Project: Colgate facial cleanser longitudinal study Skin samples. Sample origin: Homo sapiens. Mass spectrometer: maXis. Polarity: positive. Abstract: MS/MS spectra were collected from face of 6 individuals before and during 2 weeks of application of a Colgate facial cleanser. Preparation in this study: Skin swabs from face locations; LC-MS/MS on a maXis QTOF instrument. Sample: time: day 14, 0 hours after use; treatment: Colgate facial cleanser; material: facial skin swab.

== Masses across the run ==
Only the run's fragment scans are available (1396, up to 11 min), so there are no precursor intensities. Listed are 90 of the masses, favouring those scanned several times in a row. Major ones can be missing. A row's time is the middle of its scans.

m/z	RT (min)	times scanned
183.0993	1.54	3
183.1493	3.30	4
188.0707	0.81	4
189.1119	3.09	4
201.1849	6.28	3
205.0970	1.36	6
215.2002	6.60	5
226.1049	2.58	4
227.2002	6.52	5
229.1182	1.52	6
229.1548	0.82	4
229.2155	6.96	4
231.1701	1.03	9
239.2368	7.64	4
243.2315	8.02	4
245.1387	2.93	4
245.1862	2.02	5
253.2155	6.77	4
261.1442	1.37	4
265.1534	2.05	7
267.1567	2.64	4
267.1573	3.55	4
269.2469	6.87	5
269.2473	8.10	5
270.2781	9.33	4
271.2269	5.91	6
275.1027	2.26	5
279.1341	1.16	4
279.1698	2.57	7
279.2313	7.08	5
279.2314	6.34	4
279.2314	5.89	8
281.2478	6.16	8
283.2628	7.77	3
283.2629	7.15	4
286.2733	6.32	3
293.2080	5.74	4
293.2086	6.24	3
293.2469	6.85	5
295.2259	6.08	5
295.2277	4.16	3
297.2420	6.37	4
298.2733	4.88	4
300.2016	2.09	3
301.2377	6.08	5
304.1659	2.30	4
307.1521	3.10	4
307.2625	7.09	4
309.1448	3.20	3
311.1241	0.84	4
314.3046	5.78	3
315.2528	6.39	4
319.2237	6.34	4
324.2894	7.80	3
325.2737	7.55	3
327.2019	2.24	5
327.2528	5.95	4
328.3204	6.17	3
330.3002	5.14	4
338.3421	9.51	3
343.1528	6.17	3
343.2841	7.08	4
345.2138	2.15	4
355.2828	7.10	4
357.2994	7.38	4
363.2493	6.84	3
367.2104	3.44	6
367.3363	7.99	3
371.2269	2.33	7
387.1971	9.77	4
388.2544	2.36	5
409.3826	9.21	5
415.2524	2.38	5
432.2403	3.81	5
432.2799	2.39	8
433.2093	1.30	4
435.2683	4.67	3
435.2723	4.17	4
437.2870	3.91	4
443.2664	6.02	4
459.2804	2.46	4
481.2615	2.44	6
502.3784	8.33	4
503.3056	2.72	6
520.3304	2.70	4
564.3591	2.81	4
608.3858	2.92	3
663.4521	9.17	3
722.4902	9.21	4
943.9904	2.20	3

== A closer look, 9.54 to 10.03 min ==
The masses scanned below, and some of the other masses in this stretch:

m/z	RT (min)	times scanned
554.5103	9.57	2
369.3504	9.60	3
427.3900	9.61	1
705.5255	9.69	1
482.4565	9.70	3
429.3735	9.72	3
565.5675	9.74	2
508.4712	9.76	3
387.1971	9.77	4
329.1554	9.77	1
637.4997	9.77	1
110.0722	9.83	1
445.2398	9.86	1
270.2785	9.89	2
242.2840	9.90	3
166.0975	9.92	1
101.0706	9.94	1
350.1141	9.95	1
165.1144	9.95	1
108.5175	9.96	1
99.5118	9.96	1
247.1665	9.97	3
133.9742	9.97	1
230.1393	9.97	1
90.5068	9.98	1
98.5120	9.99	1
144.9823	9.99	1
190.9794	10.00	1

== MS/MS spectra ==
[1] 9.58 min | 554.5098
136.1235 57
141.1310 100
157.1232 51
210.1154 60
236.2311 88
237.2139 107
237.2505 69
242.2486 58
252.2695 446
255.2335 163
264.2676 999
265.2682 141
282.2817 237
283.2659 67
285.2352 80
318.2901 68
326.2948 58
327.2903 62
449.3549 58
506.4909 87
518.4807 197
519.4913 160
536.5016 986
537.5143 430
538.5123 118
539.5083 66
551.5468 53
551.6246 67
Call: C34H68NO4+; most likely C34H67NO4 as [M+H]+. No structure assigned. This scan alone may not settle the call.
Annotated peaks:
m/z 536.5016 C34H66NO3+ (H2O lost)
m/z 506.4909 C33H64NO2+ (CH4O2 lost)
m/z 327.2903 C20H39O3+
m/z 264.2676 C18H34N+
m/z 255.2335 C16H31O2+
m/z 252.2695 C17H34N+
m/z 242.2486 C15H32NO+
m/z 157.1232 C9H17O2+

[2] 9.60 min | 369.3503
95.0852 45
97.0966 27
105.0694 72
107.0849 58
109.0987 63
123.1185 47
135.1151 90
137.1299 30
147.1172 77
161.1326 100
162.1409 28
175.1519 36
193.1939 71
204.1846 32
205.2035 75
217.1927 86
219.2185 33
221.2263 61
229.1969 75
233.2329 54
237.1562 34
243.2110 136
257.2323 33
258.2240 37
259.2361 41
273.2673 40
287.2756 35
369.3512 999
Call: The ion is C27H45+.

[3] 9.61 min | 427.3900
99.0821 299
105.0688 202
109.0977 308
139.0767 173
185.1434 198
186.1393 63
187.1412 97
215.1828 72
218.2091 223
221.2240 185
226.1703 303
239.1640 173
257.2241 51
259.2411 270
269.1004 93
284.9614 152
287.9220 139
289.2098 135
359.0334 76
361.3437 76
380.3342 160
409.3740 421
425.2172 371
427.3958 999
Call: The ion is C30H51O+. This scan alone may not settle the call.

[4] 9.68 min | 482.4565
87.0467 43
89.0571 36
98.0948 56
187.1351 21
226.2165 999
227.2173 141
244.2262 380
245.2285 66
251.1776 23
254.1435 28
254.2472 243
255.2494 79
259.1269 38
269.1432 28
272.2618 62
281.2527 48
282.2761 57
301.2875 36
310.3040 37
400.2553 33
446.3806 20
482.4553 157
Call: C30H60NO3+; most likely C30H59NO3 as [M+H]+. No structure assigned. Likely class: Fatty Acyls. This scan alone may not settle the call.
Annotated peaks:
m/z 482.4553 C30H60NO3+ (precursor)
m/z 254.2472 C16H32NO+
m/z 244.2262 C14H30NO2+
m/z 226.2165 C14H28NO+

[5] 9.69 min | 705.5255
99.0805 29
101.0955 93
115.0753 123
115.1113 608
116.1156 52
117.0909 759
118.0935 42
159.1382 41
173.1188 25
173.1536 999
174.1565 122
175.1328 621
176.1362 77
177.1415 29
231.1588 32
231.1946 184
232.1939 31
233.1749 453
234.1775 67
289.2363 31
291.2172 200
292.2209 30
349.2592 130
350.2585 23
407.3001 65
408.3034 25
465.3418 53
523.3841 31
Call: Candidate ion formulas, none certain: C42H73O8+, score 0.27. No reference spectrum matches.

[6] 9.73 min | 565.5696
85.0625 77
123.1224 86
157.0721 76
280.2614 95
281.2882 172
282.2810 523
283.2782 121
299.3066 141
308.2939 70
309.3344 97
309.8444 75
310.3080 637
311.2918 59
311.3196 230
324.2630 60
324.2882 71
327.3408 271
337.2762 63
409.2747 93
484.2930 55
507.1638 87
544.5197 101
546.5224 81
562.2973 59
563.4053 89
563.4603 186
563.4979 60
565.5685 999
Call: Likely N-[2-(hexadecanoylamino)ethyl]octadecanamide, CCCCCCCCCCCCCCCCCC(=O)NCCNC(=O)CCCCCCCCCCCCCCC or a close isomer (C36H72N2O2, [M+H]+). Likely class: Fatty Acyls. This scan alone may not settle the call.
Annotated peaks:
m/z 565.5685 C36H73N2O2+ (precursor)
m/z 324.2882 C20H38NO2+
m/z 311.2918 C20H39O2+
m/z 310.3080 C20H40NO+
m/z 308.2939 C20H38NO+
m/z 299.3066 C18H39N2O+
m/z 282.2810 C18H36NO+
m/z 280.2614 C18H34NO+

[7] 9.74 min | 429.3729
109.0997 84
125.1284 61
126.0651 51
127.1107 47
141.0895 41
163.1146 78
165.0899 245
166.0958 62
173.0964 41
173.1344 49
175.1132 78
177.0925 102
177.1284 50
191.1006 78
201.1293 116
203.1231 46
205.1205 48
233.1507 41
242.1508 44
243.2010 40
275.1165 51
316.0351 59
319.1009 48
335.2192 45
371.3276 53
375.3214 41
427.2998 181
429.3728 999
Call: Best ion formula, uncertain: C29H49O2+.

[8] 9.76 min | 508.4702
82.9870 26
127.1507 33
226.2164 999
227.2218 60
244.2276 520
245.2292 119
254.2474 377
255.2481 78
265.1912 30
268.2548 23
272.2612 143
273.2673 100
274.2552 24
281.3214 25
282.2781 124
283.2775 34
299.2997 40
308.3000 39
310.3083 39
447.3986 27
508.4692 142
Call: Probably Cer 32:2;O2, C32H61NO3, as [M+H]+.
Annotated peaks:
m/z 508.4692 C32H62NO3+ (precursor)
m/z 282.2781 C18H36NO+
m/z 254.2474 C16H32NO+
m/z 244.2276 C14H30NO2+
m/z 226.2164 C14H28NO+

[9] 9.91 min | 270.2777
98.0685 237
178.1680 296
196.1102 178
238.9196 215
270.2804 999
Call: Best ion formula, uncertain: C17H36NO+. This scan alone may not settle the call.

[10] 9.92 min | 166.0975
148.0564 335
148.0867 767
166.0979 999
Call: Best ion formula, uncertain: C8H12N3O+. This scan alone may not settle the call.
Annotated peaks:
m/z 166.0979 C8H12N3O+ (precursor)
m/z 148.0867 C8H10N3+ (H2O lost)

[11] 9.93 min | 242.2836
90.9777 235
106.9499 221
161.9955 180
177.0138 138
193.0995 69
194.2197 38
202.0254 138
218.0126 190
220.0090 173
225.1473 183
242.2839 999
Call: Best ion formula, uncertain: C16H36N+.

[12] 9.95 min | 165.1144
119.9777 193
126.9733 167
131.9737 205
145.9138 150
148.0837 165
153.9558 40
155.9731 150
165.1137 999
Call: Best ion formula, uncertain: C8H13N4+. This scan alone may not settle the call. Some main peaks are unassigned, so the spectrum may be mixed.

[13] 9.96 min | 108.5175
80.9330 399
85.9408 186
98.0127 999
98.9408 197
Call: Reads as inorganic or metal-containing ion. This scan alone may not settle the call.

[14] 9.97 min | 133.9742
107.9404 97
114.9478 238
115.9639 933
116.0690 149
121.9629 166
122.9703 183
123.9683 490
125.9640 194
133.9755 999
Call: Reads as inorganic or metal-containing ion. This scan alone may not settle the call.

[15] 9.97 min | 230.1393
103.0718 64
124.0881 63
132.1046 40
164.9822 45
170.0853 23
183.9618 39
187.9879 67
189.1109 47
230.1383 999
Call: Best ion formula, uncertain: C12H16N5+. Another ion of the same compound would help confirm this.

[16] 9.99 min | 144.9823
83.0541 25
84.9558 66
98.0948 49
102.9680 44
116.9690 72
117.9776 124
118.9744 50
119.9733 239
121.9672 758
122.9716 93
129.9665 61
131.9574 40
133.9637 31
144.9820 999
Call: Reads as inorganic or metal-containing ion.

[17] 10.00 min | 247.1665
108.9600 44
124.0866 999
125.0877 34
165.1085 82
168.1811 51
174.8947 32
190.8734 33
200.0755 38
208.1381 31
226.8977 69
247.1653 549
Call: The ion is C12H19N6+. This scan alone may not settle the call.
Annotated peaks:
m/z 247.1653 C12H19N6+ (precursor)
m/z 124.0866 C6H10N3+

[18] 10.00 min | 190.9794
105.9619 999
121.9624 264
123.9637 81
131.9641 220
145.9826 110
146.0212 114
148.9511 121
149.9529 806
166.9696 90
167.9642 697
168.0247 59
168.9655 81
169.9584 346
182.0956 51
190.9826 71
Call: Reads as inorganic or metal-containing ion.

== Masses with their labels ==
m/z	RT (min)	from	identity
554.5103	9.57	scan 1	probably C34H67NO4 [M+H]+
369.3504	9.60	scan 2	probably C27H45+
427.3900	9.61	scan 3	probably C30H51O+
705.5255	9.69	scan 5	unassigned
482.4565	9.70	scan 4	probably C30H59NO3 [M+H]+
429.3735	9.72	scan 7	tentatively C29H49O2+
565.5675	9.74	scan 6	likely N-[2-(hexadecanoylamino)ethyl]octadecanamide or an isomer, C36H72N2O2 [M+H]+, usually a lab contaminant
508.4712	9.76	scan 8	likely Cer 32:2;O2, C32H61NO3 [M+H]+
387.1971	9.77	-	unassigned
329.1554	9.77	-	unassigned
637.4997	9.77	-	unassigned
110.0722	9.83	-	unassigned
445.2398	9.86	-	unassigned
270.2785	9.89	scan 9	tentatively C17H36NO+
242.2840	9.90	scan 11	tentatively C16H36N+
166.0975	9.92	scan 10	tentatively C8H12N3O+
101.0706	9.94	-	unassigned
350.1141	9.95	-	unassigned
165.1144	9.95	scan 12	tentatively C8H13N4+ (the spectrum may be mixed)
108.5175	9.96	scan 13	probably an inorganic or metal-containing ion
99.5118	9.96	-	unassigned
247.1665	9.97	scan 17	probably C12H19N6+
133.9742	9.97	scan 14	probably an inorganic or metal-containing ion
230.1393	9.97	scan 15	tentatively C12H16N5+
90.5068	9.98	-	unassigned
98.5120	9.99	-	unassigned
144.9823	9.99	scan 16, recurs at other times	probably an inorganic or metal-containing ion (perhaps background, or a peak's tail)
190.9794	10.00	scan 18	probably an inorganic or metal-containing ion